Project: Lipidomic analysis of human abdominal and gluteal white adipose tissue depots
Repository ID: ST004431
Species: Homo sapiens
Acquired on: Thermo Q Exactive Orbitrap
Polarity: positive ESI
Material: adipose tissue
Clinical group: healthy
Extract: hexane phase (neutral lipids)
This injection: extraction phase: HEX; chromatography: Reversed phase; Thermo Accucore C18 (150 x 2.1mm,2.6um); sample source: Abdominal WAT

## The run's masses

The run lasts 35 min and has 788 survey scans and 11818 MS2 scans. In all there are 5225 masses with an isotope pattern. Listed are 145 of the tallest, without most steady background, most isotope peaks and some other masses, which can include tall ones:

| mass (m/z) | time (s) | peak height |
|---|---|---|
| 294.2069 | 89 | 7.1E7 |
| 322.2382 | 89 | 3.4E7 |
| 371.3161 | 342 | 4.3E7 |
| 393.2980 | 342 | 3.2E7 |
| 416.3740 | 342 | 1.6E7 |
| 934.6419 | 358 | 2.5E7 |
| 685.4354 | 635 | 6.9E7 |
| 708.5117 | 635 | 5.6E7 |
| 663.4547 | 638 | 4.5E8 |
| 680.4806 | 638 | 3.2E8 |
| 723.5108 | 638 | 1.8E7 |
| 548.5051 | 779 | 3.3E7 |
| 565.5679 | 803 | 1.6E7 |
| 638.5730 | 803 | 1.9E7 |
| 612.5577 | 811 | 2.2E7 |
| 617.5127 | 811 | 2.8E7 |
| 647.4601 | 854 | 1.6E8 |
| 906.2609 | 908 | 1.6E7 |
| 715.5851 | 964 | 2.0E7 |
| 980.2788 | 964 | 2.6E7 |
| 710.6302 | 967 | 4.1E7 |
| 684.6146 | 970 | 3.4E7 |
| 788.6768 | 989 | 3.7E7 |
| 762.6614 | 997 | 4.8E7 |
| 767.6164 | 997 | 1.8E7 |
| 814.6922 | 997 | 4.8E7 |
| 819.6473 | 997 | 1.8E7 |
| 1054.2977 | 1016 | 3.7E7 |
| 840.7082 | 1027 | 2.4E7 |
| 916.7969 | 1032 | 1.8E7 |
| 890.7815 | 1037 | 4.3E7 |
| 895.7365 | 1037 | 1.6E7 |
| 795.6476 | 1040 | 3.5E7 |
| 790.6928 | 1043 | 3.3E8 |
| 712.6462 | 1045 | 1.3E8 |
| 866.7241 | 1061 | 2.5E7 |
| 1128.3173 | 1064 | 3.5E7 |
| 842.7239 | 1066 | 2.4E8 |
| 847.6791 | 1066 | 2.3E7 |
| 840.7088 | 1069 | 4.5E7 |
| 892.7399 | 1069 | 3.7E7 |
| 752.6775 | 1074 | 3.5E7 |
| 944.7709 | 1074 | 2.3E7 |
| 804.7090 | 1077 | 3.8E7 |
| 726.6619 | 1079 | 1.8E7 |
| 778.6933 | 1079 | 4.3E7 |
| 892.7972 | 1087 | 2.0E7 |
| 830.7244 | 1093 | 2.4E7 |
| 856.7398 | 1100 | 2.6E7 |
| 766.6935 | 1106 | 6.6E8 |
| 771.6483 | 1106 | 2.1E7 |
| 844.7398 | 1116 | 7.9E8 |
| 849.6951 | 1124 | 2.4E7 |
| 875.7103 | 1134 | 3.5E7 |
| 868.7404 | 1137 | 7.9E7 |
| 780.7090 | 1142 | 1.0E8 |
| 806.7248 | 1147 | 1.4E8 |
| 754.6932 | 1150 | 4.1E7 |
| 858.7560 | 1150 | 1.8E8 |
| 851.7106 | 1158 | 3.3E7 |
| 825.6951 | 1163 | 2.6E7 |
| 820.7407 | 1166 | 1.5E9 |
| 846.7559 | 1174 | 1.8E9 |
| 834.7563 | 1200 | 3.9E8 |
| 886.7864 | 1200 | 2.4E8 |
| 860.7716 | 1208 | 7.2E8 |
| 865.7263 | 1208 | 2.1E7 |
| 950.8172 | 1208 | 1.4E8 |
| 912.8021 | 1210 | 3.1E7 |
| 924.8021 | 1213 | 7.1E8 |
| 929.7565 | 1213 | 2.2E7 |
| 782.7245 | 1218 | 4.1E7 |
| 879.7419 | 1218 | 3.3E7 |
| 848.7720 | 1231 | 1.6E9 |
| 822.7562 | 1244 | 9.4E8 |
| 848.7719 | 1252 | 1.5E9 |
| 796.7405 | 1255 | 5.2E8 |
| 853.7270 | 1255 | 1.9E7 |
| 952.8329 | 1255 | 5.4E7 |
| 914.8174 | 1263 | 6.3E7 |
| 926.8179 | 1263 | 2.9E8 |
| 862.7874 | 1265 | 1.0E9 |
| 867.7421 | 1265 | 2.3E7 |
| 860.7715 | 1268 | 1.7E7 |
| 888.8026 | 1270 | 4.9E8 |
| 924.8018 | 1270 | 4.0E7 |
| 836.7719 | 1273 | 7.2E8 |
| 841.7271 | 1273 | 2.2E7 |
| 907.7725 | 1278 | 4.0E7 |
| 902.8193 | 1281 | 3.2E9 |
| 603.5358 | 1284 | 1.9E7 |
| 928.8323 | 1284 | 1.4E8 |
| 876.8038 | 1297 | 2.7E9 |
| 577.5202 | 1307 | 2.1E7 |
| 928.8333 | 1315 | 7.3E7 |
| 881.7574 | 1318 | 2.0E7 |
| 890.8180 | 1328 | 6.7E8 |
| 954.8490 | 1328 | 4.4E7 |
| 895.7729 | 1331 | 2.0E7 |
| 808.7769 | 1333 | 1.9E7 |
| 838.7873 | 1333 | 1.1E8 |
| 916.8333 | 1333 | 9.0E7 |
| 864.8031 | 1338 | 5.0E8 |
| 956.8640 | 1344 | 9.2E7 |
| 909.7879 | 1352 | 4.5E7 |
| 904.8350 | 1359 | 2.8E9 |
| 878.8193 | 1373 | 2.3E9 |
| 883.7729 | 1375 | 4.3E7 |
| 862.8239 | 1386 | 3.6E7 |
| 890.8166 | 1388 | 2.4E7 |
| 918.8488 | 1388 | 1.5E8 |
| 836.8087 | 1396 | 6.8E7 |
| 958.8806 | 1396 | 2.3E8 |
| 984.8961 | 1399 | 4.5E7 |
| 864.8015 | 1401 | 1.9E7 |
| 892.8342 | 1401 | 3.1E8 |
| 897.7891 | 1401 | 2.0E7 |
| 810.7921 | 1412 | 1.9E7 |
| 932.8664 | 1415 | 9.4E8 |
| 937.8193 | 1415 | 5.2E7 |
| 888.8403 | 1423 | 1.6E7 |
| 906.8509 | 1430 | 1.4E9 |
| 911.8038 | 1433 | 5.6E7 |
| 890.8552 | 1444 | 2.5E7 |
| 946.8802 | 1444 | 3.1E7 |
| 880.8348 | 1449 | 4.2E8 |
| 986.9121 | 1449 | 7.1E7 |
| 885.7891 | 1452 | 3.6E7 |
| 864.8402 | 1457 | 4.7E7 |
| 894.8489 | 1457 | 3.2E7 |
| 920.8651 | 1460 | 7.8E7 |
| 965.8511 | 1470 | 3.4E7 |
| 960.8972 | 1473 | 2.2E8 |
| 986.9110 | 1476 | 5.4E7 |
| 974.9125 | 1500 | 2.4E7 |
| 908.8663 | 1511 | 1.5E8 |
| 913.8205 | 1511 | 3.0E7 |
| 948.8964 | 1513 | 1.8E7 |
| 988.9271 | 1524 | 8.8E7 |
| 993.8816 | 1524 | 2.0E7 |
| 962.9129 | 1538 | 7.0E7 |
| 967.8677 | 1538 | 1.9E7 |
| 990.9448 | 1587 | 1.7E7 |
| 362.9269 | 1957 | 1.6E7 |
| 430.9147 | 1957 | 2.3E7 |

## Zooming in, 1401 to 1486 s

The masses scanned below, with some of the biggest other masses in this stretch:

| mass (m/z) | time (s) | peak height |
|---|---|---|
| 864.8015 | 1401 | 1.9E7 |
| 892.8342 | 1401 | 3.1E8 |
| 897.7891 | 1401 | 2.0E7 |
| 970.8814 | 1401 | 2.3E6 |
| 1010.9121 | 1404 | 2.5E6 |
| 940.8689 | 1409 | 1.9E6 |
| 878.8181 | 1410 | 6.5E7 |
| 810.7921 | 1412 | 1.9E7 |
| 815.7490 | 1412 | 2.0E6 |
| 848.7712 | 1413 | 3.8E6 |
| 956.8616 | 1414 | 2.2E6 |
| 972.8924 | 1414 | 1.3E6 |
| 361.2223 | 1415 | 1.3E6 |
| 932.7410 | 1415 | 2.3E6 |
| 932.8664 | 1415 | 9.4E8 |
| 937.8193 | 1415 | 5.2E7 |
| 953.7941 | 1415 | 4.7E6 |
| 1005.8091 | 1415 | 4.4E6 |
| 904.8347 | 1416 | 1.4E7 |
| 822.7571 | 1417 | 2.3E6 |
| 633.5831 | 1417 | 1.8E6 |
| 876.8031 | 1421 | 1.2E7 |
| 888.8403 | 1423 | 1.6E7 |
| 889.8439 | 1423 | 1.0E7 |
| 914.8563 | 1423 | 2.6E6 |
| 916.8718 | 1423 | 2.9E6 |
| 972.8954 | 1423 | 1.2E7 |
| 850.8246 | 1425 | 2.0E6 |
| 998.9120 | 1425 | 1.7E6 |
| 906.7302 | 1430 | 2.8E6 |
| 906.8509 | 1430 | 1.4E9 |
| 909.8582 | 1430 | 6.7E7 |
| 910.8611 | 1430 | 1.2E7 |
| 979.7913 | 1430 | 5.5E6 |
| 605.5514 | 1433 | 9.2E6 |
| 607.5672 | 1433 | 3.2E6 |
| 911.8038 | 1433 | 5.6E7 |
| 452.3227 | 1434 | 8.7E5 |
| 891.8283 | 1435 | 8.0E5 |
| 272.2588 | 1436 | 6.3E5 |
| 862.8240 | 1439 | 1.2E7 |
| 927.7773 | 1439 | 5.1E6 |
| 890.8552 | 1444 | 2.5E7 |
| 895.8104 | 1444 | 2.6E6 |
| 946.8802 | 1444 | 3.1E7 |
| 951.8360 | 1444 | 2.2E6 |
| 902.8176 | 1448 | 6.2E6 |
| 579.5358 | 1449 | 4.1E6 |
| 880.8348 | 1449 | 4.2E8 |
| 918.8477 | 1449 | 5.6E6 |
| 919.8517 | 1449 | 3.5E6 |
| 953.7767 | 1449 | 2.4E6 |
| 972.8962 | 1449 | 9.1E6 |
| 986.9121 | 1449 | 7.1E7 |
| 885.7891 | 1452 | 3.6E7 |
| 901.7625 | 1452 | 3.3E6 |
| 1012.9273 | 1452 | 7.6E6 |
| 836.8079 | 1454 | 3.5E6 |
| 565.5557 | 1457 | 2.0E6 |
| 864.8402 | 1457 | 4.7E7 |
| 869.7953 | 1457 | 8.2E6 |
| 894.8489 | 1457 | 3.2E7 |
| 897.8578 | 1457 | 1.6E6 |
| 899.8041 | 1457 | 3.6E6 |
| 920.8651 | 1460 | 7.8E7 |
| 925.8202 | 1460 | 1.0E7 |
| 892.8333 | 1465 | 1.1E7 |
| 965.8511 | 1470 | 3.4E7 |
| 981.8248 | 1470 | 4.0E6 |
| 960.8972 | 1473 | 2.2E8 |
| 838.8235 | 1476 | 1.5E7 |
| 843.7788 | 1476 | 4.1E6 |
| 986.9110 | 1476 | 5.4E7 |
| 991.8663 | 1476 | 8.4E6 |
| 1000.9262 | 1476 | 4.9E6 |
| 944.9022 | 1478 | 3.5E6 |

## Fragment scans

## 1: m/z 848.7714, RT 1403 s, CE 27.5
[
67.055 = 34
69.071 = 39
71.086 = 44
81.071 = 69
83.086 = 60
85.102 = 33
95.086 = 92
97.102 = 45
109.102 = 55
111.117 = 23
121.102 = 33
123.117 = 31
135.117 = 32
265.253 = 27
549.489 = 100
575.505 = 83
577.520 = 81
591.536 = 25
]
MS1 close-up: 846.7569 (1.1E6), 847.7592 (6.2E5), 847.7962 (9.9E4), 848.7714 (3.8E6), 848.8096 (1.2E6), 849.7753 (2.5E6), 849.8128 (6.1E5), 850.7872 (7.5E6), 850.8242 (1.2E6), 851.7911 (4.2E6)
Level 3: TG 50:2 | C53H98O6 | [M+NH4]+.
Peak formulas, by exact mass:
  591.536: C38H71O4+
  577.520: C37H69O4+
  575.505: C37H67O4+
  549.489: C35H65O4+
  265.253: C18H33O+
  111.117: C8H15+
  109.102: C8H13+
  97.102: C7H13+
  95.086: C7H11+
  85.102: C6H13+
  83.086: C6H11+
  81.071: C6H9+
  71.086: C5H11+
  69.071: C5H9+
  67.055: C5H7+

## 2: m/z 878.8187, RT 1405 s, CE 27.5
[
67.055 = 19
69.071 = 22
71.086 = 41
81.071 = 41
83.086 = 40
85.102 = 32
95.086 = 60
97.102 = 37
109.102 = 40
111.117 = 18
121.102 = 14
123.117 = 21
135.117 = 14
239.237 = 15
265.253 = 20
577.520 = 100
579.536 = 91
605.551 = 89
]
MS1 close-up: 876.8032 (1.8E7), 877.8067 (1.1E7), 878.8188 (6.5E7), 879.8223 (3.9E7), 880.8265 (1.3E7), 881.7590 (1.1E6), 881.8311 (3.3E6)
Level 3: TG 52:1 | C55H104O6 | [M+NH4]+.
Peak formulas, by exact mass:
  605.551: C39H73O4+
  579.536: C37H71O4+
  577.520: C37H69O4+
  265.253: C18H33O+
  239.237: C16H31O+
  111.117: C8H15+
  109.102: C8H13+
  97.102: C7H13+
  95.086: C7H11+
  85.102: C6H13+
  83.086: C6H11+
  81.071: C6H9+
  71.086: C5H11+
  69.071: C5H9+
  67.055: C5H7+

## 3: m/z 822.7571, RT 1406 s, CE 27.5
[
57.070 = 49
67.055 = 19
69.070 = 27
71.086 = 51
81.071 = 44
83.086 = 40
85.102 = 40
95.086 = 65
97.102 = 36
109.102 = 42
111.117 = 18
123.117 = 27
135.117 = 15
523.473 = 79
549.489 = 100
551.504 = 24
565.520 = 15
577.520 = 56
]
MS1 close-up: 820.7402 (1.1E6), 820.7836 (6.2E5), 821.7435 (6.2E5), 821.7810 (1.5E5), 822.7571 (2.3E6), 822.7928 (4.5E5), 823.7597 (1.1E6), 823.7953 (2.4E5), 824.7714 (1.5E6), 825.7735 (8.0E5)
[M+NH4]+ of TG 48:1, C51H96O6 (rule-based lipid annotation).
Peak formulas, by exact mass:
  577.520: C37H69O4+
  565.520: C36H69O4+
  551.504: C35H67O4+
  549.489: C35H65O4+
  523.473: C33H63O4+
  111.117: C8H15+
  109.102: C8H13+
  97.102: C7H13+
  95.086: C7H11+
  85.102: C6H13+
  83.086: C6H11+
  81.071: C6H9+
  71.086: C5H11+
  69.070: C5H9+
  67.055: C5H7+
  57.070: C4H9+

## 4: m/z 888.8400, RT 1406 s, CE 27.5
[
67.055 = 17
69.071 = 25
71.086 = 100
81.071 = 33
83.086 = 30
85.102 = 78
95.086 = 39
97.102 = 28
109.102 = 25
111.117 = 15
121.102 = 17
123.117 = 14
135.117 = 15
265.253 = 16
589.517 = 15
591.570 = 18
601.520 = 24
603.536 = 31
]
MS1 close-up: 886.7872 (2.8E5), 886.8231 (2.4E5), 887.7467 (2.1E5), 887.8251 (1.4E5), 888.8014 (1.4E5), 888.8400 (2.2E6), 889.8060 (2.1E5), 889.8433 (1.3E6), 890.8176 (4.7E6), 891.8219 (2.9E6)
Best ion formula, uncertain: C57H110NO5+.
Peak formulas, by exact mass:
  603.536: C39H71O4+
  265.253: C18H33O+
  111.117: C8H15+
  109.102: C8H13+
  97.102: C7H13+
  95.086: C7H11+
  85.102: C6H13+
  83.086: C6H11+
  81.071: C6H9+
  71.086: C5H11+
  69.071: C5H9+
  67.055: C5H7+

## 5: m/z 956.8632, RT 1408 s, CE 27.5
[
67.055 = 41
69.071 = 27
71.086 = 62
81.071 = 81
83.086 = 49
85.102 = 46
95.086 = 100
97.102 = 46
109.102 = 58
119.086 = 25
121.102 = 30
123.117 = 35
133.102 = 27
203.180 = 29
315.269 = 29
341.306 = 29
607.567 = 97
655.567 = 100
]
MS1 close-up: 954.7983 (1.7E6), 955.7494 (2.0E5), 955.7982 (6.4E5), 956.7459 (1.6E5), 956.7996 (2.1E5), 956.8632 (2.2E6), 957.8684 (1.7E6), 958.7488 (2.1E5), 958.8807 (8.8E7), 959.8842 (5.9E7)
Best ion formula, uncertain: C61H114NO6+.
Peak formulas, by exact mass:
  655.567: C43H75O4+
  607.567: C39H75O4+
  341.306: C21H41O3+
  315.269: C22H35O+
  203.180: C15H23+
  133.102: C10H13+
  119.086: C9H11+
  109.102: C8H13+
  97.102: C7H13+
  95.086: C7H11+
  85.102: C6H13+
  83.086: C6H11+
  81.071: C6H9+
  71.086: C5H11+
  69.071: C5H9+
  67.055: C5H7+

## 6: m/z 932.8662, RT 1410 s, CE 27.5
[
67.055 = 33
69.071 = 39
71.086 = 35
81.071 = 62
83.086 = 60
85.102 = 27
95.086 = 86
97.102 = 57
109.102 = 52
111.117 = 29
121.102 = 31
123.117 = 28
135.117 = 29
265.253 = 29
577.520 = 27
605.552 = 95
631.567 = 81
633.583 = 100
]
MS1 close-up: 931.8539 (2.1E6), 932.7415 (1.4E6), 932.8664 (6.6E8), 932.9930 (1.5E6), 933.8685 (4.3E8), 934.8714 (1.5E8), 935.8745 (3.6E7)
Level 3: TG 56:2 | C59H110O6 | [M+NH4]+. Only the total of carbons and double bonds is known.
Peak formulas, by exact mass:
  633.583: C41H77O4+
  631.567: C41H75O4+
  605.552: C39H73O4+
  577.520: C37H69O4+
  265.253: C18H33O+
  111.117: C8H15+
  109.102: C8H13+
  97.102: C7H13+
  95.086: C7H11+
  85.102: C6H13+
  83.086: C6H11+
  81.071: C6H9+
  71.086: C5H11+
  69.071: C5H9+
  67.055: C5H7+

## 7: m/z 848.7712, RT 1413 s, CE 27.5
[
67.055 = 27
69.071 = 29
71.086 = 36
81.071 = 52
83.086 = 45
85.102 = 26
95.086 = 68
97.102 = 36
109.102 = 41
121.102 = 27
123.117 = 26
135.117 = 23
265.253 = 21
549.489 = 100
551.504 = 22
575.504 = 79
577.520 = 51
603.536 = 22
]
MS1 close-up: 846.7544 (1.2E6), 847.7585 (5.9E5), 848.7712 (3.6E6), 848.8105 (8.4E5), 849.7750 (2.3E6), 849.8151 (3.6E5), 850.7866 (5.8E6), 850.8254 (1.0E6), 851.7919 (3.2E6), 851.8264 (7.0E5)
[M+NH4]+ of TG 50:2, C53H98O6 (rule-based lipid annotation).
Peak formulas, by exact mass:
  603.536: C39H71O4+
  577.520: C37H69O4+
  575.504: C37H67O4+
  551.504: C35H67O4+
  549.489: C35H65O4+
  265.253: C18H33O+
  109.102: C8H13+
  97.102: C7H13+
  95.086: C7H11+
  85.102: C6H13+
  83.086: C6H11+
  81.071: C6H9+
  71.086: C5H11+
  69.071: C5H9+
  67.055: C5H7+

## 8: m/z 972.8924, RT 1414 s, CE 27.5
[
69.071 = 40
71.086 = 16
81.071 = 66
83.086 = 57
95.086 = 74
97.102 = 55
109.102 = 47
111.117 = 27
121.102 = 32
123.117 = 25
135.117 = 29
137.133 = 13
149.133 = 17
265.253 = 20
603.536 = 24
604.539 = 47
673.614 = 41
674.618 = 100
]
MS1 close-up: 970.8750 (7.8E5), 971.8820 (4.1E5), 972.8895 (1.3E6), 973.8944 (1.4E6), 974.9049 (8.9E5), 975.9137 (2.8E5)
triacylglycerol; TG 59:3; C62H114O6; [M+NH4]+. Only the total of carbons and double bonds is known.
Peak formulas, by exact mass:
  673.614: C44H81O4+
  603.536: C39H71O4+
  265.253: C18H33O+
  137.133: C10H17+
  111.117: C8H15+
  109.102: C8H13+
  97.102: C7H13+
  95.086: C7H11+
  83.086: C6H11+
  81.071: C6H9+
  71.086: C5H11+
  69.071: C5H9+

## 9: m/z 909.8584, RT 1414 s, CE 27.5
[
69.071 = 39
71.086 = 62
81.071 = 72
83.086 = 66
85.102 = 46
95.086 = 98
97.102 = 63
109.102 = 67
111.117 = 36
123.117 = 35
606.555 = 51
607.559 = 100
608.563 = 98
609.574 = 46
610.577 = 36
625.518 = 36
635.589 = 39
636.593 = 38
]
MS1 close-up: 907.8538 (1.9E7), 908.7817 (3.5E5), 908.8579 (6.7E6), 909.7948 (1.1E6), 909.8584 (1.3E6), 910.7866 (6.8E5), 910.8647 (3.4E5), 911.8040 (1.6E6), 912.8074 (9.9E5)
Ion formula C56H113N2O6+; adduct and structure open. Another ion of the same compound would help confirm this. (p = 0.96).
Peak formulas, by exact mass:
  608.563: C38H74NO4+
  111.117: C8H15+
  109.102: C8H13+
  97.102: C7H13+
  95.086: C7H11+
  85.102: C6H13+
  83.086: C6H11+
  81.071: C6H9+
  71.086: C5H11+
  69.071: C5H9+

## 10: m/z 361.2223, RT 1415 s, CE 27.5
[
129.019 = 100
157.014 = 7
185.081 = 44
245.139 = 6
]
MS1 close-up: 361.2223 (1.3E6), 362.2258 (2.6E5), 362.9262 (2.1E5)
C18H32O7, seen as [M+H]+. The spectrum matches Tributyl citrate, CCCCOC(=O)CC(O)(CC(=O)OCCCC)C(=O)OCCCC (MSI level 2).
Peak formulas, by exact mass:
  185.081: C9H13O4+
  157.014: C6H5O5+
  129.019: C5H5O4+

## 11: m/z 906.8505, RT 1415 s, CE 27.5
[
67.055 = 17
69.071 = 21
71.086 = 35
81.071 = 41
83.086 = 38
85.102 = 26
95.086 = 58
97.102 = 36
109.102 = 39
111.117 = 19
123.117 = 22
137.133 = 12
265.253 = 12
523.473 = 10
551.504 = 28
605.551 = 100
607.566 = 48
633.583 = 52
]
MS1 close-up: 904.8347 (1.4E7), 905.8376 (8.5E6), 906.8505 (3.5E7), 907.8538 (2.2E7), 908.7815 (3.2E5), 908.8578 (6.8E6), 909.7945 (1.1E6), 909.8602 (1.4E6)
Level 3: TG 54:1 | C57H108O6 | [M+NH4]+.
Peak formulas, by exact mass:
  633.583: C41H77O4+
  605.551: C39H73O4+
  551.504: C35H67O4+
  523.473: C33H63O4+
  265.253: C18H33O+
  137.133: C10H17+
  111.117: C8H15+
  109.102: C8H13+
  97.102: C7H13+
  95.086: C7H11+
  85.102: C6H13+
  83.086: C6H11+
  81.071: C6H9+
  71.086: C5H11+
  69.071: C5H9+
  67.055: C5H7+

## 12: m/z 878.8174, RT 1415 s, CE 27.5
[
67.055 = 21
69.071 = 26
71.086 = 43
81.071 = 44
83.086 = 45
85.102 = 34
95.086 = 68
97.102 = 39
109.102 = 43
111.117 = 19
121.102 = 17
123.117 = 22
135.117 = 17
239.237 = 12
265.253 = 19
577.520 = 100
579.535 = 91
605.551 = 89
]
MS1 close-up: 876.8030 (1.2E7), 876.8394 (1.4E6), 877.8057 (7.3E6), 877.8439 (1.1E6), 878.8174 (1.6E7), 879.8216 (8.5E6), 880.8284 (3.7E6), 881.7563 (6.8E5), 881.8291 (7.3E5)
Level 3: TG 52:1 | C55H104O6 | [M+NH4]+.
Peak formulas, by exact mass:
  605.551: C39H73O4+
  577.520: C37H69O4+
  265.253: C18H33O+
  239.237: C16H31O+
  111.117: C8H15+
  109.102: C8H13+
  97.102: C7H13+
  95.086: C7H11+
  85.102: C6H13+
  83.086: C6H11+
  81.071: C6H9+
  71.086: C5H11+
  69.071: C5H9+
  67.055: C5H7+

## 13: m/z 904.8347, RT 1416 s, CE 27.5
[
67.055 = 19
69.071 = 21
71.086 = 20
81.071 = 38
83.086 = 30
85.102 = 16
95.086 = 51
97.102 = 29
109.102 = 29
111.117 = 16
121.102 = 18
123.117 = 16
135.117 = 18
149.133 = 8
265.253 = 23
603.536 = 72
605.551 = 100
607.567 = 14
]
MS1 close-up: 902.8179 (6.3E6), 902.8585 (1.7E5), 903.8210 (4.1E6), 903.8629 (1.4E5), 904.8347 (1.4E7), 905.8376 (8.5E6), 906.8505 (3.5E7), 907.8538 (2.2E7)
triacylglycerol; TG 54:2; C57H106O6; [M+NH4]+.
Peak formulas, by exact mass:
  607.567: C39H75O4+
  605.551: C39H73O4+
  603.536: C39H71O4+
  265.253: C18H33O+
  111.117: C8H15+
  109.102: C8H13+
  97.102: C7H13+
  95.086: C7H11+
  85.102: C6H13+
  83.086: C6H11+
  81.071: C6H9+
  71.086: C5H11+
  69.071: C5H9+
  67.055: C5H7+

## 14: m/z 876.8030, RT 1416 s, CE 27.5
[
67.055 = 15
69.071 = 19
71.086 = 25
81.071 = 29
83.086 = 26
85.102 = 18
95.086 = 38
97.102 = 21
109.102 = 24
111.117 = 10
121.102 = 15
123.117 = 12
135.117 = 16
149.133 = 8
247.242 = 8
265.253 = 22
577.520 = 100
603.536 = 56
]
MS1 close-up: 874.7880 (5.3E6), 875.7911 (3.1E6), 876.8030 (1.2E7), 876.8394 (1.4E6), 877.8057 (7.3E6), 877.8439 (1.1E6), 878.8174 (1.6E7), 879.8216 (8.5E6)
Lipid: TG 52:2 (C55H102O6, [M+NH4]+).
Peak formulas, by exact mass:
  603.536: C39H71O4+
  577.520: C37H69O4+
  265.253: C18H33O+
  247.242: C18H31+
  111.117: C8H15+
  109.102: C8H13+
  97.102: C7H13+
  95.086: C7H11+
  85.102: C6H13+
  83.086: C6H11+
  81.071: C6H9+
  71.086: C5H11+
  69.071: C5H9+
  67.055: C5H7+

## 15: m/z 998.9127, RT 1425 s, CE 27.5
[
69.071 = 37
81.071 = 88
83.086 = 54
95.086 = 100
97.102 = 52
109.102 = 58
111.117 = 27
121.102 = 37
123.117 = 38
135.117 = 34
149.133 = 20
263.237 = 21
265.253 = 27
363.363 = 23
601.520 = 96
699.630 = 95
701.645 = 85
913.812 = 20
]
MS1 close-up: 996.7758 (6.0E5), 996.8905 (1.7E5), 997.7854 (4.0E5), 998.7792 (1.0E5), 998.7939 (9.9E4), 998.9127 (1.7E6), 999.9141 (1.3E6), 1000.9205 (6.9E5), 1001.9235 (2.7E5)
[M+NH4]+ of TG 61:4, C64H116O6 (rule-based lipid annotation).
Peak formulas, by exact mass:
  913.812: C58H107NO6+•
  701.645: C46H85O4+
  699.630: C46H83O4+
  601.520: C39H69O4+
  363.363: C25H47O+
  265.253: C18H33O+
  263.237: C18H31O+
  111.117: C8H15+
  109.102: C8H13+
  97.102: C7H13+
  95.086: C7H11+
  83.086: C6H11+
  81.071: C6H9+
  69.071: C5H9+

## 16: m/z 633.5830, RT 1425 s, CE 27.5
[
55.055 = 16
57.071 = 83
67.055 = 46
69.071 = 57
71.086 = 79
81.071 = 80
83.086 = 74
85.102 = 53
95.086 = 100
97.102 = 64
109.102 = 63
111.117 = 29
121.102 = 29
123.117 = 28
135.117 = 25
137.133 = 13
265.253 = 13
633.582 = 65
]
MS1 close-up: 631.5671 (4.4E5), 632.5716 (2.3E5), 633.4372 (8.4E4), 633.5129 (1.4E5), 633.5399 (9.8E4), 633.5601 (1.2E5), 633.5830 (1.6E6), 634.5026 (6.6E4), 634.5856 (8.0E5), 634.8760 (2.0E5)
This mass peaks at the same time as that of scan 6, whose fragments include this mass, so it may be a piece formed before the scan. From this scan alone: Ion formula C41H77O4+; adduct and structure open. (p = 0.93).
Peak formulas, by exact mass:
  633.582: C41H77O4+ (precursor)
  265.253: C18H33O+
  137.133: C10H17+
  111.117: C8H15+
  109.102: C8H13+
  97.102: C7H13+
  95.086: C7H11+
  85.102: C6H13+
  83.086: C6H11+
  81.071: C6H9+
  71.086: C5H11+
  69.071: C5H9+
  67.055: C5H7+
  57.071: C4H9+
  55.055: C4H7+

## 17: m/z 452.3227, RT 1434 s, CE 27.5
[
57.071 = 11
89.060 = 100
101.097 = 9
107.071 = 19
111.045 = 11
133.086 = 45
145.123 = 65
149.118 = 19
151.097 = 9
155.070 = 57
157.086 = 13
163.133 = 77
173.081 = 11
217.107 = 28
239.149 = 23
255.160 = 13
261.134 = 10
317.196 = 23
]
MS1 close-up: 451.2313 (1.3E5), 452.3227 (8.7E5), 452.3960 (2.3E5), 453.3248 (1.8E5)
Likely Bis[2-(2-butoxyethoxy)ethyl] hexandioate, CCCCOCCOCCOC(=O)CCCCC(=O)OCCOCCOCCCC (C22H42O8, [M+NH4]+). (p = 0.72).
Candidates for C22H42O8 [M+NH4]+, with the chance of each:
  Bis[2-(2-butoxyethoxy)ethyl] hexandioate, CCCCOCCOCCOC(=O)CCCCC(=O)OCCOCCOCCCC: 72%
  other: 28%
Peak formulas, by exact mass:
  239.149: C10H23O6+
  217.107: C10H17O5+
  173.081: C8H13O4+
  163.133: C8H19O3+
  157.086: C8H13O3+
  155.070: C8H11O3+
  151.097: C6H15O4+
  145.123: C8H17O2+
  133.086: C6H13O3+
  111.045: C6H7O2+
  107.071: C4H11O3+
  101.097: C6H13O+
  89.060: C4H9O2+
  57.071: C4H9+

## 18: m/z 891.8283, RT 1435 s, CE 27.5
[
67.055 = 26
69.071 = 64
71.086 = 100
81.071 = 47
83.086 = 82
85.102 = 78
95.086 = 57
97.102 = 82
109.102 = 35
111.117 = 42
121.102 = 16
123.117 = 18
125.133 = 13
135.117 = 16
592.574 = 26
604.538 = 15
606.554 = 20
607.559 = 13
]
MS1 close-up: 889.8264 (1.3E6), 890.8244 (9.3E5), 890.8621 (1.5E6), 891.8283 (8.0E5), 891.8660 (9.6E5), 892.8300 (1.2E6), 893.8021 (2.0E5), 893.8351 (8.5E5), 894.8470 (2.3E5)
Best ion formula, uncertain: C57H109O6+. The spectrum may be mixed.

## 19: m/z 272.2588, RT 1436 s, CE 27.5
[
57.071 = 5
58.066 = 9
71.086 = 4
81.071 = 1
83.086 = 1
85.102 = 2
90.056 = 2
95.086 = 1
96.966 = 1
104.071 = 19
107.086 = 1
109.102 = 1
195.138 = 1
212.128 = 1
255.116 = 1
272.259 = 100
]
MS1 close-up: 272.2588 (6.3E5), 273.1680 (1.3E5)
[M+H]+ of C16H33NO2; a weak lead is 2-(Dodecyldimethylammonio)acetate, CCCCCCCCCCCC[N+](C)(C)CC(=O)[O-] or something close to it. (p = 0.68).
Peak formulas, by exact mass:
  272.259: C16H34NO2+ (precursor)
  109.102: C8H13+
  107.086: C8H11+
  104.071: C4H10NO2+
  95.086: C7H11+
  90.056: C3H8NO2+
  85.102: C6H13+
  83.086: C6H11+
  81.071: C6H9+
  71.086: C5H11+
  58.066: C3H8N+
  57.071: C4H9+

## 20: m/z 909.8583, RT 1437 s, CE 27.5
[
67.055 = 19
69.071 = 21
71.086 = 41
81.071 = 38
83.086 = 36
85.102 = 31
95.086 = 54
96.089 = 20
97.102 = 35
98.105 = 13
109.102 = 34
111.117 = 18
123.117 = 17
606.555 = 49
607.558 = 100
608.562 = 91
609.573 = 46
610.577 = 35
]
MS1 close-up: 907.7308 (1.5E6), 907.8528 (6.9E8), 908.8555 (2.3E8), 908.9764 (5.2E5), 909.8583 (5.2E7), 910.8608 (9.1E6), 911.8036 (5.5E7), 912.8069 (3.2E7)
Best ion formula, uncertain: C56H113N2O6+. Another ion of the same compound would help confirm this. (p = 0.73).
Peak formulas, by exact mass:
  608.562: C38H74NO4+
  111.117: C8H15+
  109.102: C8H13+
  97.102: C7H13+
  95.086: C7H11+
  85.102: C6H13+
  83.086: C6H11+
  81.071: C6H9+
  71.086: C5H11+
  69.071: C5H9+
  67.055: C5H7+

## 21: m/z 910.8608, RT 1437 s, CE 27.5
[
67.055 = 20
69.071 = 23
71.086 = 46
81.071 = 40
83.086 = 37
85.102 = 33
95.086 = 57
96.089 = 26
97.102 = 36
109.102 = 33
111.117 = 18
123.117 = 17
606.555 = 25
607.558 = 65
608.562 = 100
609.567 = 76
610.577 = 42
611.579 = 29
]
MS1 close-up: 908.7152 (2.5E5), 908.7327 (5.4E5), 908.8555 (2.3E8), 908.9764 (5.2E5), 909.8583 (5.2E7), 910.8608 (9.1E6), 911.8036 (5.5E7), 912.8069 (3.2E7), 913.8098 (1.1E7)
Low-mass fragments fit 111.117 C8H15+, 109.102 C8H13+, 97.102 C7H13+, 95.086 C7H11+, 85.102 C6H13+, 83.086 C6H11+, 81.071 C6H9+, 71.086 C5H11+, 69.071 C5H9+, 67.055 C5H7+. Formula: undetermined. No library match.

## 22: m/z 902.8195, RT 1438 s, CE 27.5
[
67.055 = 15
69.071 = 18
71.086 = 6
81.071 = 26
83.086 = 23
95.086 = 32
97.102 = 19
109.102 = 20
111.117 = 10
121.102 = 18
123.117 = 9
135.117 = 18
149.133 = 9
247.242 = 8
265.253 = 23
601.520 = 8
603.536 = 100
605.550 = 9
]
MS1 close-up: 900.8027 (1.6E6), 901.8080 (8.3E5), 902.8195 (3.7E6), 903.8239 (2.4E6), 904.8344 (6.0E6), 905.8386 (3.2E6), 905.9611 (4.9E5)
Best ion formula, uncertain: C55H109NNaO6+. Another ion of the same compound would help confirm this. (p = 0.84).
Peak formulas, by exact mass:
  605.550: C37H74NaO4+
  603.536: C37H72NaO4+
  601.520: C37H70NaO4+
  265.253: C18H33O+
  247.242: C18H31+
  111.117: C8H15+
  109.102: C8H13+
  97.102: C7H13+
  95.086: C7H11+
  83.086: C6H11+
  81.071: C6H9+
  71.086: C5H11+
  69.071: C5H9+
  67.055: C5H7+

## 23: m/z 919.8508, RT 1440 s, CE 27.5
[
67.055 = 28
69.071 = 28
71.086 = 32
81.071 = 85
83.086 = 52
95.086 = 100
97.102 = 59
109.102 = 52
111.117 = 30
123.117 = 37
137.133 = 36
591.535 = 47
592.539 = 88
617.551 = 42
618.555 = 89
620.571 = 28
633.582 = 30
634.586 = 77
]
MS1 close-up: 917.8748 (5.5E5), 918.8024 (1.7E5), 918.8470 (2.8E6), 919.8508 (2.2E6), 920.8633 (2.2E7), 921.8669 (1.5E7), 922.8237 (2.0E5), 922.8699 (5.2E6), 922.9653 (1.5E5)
Best ion formula, uncertain: C58H112NO6+.

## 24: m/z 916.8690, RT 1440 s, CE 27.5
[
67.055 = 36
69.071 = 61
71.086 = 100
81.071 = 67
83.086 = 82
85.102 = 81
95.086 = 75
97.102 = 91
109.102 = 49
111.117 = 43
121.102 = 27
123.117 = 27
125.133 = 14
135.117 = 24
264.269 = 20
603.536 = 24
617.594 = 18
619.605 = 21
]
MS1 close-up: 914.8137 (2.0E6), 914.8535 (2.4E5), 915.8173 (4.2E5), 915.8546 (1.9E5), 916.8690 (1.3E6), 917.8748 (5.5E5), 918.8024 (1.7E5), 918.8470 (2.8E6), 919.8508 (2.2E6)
Best ion formula, uncertain: C59H114NO5+. (p = 0.74).
Peak formulas, by exact mass:
  619.605: C41H79O3+
  603.536: C39H71O4+
  264.269: C18H34N+
  125.133: C9H17+
  111.117: C8H15+
  109.102: C8H13+
  97.102: C7H13+
  95.086: C7H11+
  85.102: C6H13+
  83.086: C6H11+
  81.071: C6H9+
  71.086: C5H11+
  69.071: C5H9+
  67.055: C5H7+

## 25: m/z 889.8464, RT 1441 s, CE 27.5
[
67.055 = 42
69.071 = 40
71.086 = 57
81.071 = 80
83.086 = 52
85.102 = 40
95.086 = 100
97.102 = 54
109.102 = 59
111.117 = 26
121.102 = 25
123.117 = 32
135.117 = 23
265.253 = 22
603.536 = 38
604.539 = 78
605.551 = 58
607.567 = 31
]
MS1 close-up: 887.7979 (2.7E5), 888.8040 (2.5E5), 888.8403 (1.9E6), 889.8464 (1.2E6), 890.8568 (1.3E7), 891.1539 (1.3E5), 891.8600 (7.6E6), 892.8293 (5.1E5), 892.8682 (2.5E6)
Best ion formula, uncertain: C57H110NO5+.

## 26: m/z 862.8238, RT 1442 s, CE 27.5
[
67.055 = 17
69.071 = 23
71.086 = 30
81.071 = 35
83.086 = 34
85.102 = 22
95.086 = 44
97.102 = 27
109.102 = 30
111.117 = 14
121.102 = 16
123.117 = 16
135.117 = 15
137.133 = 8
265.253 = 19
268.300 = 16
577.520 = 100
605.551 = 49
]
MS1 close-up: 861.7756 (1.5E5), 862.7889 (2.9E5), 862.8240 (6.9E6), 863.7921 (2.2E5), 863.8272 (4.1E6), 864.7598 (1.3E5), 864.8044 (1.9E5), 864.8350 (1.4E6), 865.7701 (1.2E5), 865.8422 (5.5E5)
Best ion formula, uncertain: C55H108NO5+.
Peak formulas, by exact mass:
  605.551: C39H73O4+
  577.520: C37H69O4+
  268.300: C18H38N+
  265.253: C18H33O+
  137.133: C10H17+
  111.117: C8H15+
  109.102: C8H13+
  97.102: C7H13+
  95.086: C7H11+
  85.102: C6H13+
  83.086: C6H11+
  81.071: C6H9+
  71.086: C5H11+
  69.071: C5H9+
  67.055: C5H7+

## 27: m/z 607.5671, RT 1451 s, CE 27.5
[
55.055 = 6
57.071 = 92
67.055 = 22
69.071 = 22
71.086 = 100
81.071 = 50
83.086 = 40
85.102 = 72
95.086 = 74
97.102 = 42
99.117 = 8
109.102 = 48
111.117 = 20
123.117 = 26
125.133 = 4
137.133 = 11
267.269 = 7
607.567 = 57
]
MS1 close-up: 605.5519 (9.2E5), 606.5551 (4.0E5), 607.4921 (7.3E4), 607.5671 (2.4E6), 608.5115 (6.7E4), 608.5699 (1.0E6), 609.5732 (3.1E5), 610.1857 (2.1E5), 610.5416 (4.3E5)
Ion formula C39H75O4+; adduct and structure open. (p = 1.00).
Peak formulas, by exact mass:
  607.567: C39H75O4+ (precursor)
  267.269: C18H35O+
  137.133: C10H17+
  125.133: C9H17+
  111.117: C8H15+
  109.102: C8H13+
  99.117: C7H15+
  97.102: C7H13+
  95.086: C7H11+
  85.102: C6H13+
  83.086: C6H11+
  81.071: C6H9+
  71.086: C5H11+
  69.071: C5H9+
  67.055: C5H7+
  57.071: C4H9+
  55.055: C4H7+

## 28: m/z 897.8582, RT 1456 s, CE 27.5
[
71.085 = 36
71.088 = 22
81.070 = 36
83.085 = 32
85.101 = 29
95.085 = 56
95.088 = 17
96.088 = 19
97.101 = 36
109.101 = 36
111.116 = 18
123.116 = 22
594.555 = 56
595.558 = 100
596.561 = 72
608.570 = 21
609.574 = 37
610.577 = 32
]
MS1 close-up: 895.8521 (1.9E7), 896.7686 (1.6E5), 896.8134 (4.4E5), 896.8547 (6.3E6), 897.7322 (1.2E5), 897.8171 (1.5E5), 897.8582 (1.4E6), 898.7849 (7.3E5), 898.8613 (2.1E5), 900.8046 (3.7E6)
Ion formula C55H113N2O6+; adduct and structure open. Another ion of the same compound would help confirm this.

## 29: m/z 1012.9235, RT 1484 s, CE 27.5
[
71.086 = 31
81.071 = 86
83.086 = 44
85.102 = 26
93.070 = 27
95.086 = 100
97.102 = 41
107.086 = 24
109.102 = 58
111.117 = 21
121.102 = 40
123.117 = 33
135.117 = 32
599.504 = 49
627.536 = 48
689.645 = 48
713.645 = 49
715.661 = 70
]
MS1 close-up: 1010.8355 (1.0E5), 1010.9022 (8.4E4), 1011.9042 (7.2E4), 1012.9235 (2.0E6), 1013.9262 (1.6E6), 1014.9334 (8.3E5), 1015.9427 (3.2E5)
Ion C65H122NO6+, likely [M+NH4]+ of C65H118O6; structure open. (p = 0.98).
Peak formulas, by exact mass:
  689.645: C45H85O4+
  627.536: C41H71O4+
  599.504: C39H67O4+
  111.117: C8H15+
  109.102: C8H13+
  107.086: C8H11+
  97.102: C7H13+
  95.086: C7H11+
  93.070: C7H9+
  85.102: C6H13+
  83.086: C6H11+
  81.071: C6H9+
  71.086: C5H11+

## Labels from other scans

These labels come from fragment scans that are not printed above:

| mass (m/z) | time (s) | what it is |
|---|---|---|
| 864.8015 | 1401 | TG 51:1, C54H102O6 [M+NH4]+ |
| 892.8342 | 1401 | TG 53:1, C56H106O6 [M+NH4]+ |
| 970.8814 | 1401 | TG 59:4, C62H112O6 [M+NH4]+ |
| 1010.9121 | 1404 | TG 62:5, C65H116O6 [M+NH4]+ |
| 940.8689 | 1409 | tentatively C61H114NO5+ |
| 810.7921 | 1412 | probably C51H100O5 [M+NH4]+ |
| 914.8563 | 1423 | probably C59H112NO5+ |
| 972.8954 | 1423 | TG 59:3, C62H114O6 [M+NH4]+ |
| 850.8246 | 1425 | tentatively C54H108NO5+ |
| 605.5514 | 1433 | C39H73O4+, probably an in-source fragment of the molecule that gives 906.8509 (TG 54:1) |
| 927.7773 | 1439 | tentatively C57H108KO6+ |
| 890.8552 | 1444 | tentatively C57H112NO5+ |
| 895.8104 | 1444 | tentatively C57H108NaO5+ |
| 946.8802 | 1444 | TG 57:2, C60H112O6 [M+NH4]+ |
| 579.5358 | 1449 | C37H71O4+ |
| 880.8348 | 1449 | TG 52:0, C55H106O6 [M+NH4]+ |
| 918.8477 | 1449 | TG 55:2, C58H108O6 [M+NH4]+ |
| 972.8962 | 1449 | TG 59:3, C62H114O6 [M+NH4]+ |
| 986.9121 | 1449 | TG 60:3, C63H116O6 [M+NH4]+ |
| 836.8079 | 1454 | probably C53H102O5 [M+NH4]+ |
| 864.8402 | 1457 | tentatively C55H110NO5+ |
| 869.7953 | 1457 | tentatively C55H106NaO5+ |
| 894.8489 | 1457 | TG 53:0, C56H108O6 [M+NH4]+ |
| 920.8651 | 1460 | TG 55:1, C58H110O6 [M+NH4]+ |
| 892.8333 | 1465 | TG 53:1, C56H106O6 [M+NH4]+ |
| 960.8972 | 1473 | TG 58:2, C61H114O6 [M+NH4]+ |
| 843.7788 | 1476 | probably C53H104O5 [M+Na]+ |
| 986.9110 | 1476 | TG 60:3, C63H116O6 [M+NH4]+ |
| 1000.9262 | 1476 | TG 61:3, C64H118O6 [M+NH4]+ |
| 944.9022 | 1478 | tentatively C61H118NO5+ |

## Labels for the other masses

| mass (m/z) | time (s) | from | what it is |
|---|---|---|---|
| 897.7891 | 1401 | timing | probably [M+Na]+ of the molecule that gives 892.8342 (TG 53:1) |
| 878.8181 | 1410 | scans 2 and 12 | TG 52:1, C55H104O6 [M+NH4]+ |
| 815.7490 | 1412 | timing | probably [M+Na]+ of the molecule that gives 810.7921 (C51H100O5) |
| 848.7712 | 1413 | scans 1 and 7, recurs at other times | TG 50:2, C53H98O6 [M+NH4]+ (perhaps background, or a peak's tail) |
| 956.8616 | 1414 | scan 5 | tentatively C61H114NO6+ |
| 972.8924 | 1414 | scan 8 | TG 59:3, C62H114O6 [M+NH4]+ |
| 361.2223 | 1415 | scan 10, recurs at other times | putatively Tributyl citrate, C18H32O7 [M+H]+, usually a lab contaminant (perhaps background, or a peak's tail) |
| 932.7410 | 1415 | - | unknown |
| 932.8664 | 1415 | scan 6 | TG 56:2, C59H110O6 [M+NH4]+ |
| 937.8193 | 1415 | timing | probably [M+Na]+ of the molecule that gives 932.8664 (TG 56:2) |
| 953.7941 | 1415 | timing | probably [M+K]+ of the molecule that gives 932.8664 (TG 56:2) |
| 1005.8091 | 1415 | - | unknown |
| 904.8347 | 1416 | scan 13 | TG 54:2, C57H106O6 [M+NH4]+ |
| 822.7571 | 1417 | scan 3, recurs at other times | TG 48:1, C51H96O6 [M+NH4]+ (perhaps background, or a peak's tail) |
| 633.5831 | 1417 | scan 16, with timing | C41H77O4+, probably an in-source fragment of the molecule that gives 932.8664 (TG 56:2) |
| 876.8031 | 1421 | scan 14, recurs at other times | TG 52:2, C55H102O6 [M+NH4]+ (perhaps background, or a peak's tail) |
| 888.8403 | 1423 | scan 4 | tentatively C57H110NO5+ |
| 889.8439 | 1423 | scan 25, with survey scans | probably an isotope peak of 888.8403 |
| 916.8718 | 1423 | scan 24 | tentatively C59H114NO5+ |
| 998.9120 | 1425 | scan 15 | TG 61:4, C64H116O6 [M+NH4]+ |
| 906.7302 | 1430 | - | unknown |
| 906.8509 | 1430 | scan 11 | TG 54:1, C57H108O6 [M+NH4]+ |
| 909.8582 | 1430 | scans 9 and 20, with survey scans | probably an isotope peak of 906.8509, and not the ion that its scan alone suggests |
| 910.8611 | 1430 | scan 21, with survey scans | probably an isotope peak of 906.8509 |
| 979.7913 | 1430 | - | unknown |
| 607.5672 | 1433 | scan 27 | C39H75O4+ |
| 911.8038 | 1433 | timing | probably [M+Na]+ of the molecule that gives 906.8509 (TG 54:1) |
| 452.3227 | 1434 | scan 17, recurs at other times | likely Bis[2-(2-butoxyethoxy)ethyl] hexandioate, C22H42O8 [M+NH4]+, usually a lab contaminant (perhaps background, or a peak's tail) |
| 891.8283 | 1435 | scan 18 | perhaps an isotope peak of C57H109O6+ |
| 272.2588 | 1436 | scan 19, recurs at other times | tentatively 2-(Dodecyldimethylammonio)acetate or an isomer, C16H33NO2 [M+H]+, usually a lab contaminant (perhaps background, or a peak's tail) |
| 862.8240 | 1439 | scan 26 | tentatively C55H108NO5+ |
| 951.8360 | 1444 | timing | probably [M+Na]+ of the molecule that gives 946.8802 (TG 57:2) |
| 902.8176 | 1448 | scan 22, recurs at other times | tentatively C55H109NNaO6+ (perhaps background, or a peak's tail) |
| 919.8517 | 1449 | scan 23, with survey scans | probably an isotope peak of 918.8477 |
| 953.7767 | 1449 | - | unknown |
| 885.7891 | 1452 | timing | probably [M+Na]+ of the molecule that gives 880.8348 (TG 52:0) |
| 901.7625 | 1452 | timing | probably [M+K]+ of the molecule that gives 880.8348 (TG 52:0) |
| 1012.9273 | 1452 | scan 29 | probably C65H118O6 [M+NH4]+ |
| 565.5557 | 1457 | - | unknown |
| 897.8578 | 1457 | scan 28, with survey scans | probably an isotope peak of 894.8489, and not the ion that its scan alone suggests |
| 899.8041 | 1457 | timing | probably [M+Na]+ of the molecule that gives 894.8489 (TG 53:0) |
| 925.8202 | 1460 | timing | probably [M+Na]+ of the molecule that gives 920.8651 (TG 55:1) |
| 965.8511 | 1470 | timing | probably [M+Na]+ of the molecule that gives 960.8972 (TG 58:2) |
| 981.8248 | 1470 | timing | probably [M+K]+ of the molecule that gives 960.8972 (TG 58:2) |
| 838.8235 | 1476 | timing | probably [M+NH4]+ of the molecule that gives 843.7788 (C53H104O5) |
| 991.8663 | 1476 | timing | probably [M+Na]+ of the molecule that gives 986.9110 (TG 60:3) |

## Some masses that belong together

- At 1401 s, 2 masses probably come from one molecule, TG 53:1 (C56H106O6): 892.8342 [M+NH4]+ and 897.7891 [M+Na]+.
- At 1412 s, 2 masses probably come from one molecule, C51H100O5: 810.7921 [M+NH4]+ and 815.7490 [M+Na]+.
- At 1415 s, 4 masses probably come from one molecule, TG 56:2 (C59H110O6): 932.8664 [M+NH4]+, 937.8193 [M+Na]+, 953.7941 [M+K]+ and 633.5831 fragment.
- At 1430 s, 3 masses probably come from one molecule, TG 54:1 (C57H108O6): 906.8509 [M+NH4]+, 911.8038 [M+Na]+ and 605.5514 fragment.
- At 1444 s, 2 masses probably come from one molecule, TG 57:2 (C60H112O6): 946.8802 [M+NH4]+ and 951.8360 [M+Na]+.
- At 1449 s, 3 masses probably come from one molecule, TG 52:0 (C55H106O6): 880.8348 [M+NH4]+, 885.7891 [M+Na]+ and 901.7625 [M+K]+.
- At 1457 s, 2 masses probably come from one molecule, TG 53:0 (C56H108O6): 894.8489 [M+NH4]+ and 899.8041 [M+Na]+.
- At 1460 s, 2 masses probably come from one molecule, TG 55:1 (C58H110O6): 920.8651 [M+NH4]+ and 925.8202 [M+Na]+.
- At 1473 s, 3 masses probably come from one molecule, TG 58:2 (C61H114O6): 960.8972 [M+NH4]+, 965.8511 [M+Na]+ and 981.8248 [M+K]+.
- At 1476 s, 2 masses probably come from one molecule, TG 60:3 (C63H116O6): 986.9110 [M+NH4]+ and 991.8663 [M+Na]+.
- At 1476 s, 2 masses probably come from one molecule, C53H104O5: 843.7788 [M+Na]+ and 838.8235 [M+NH4]+.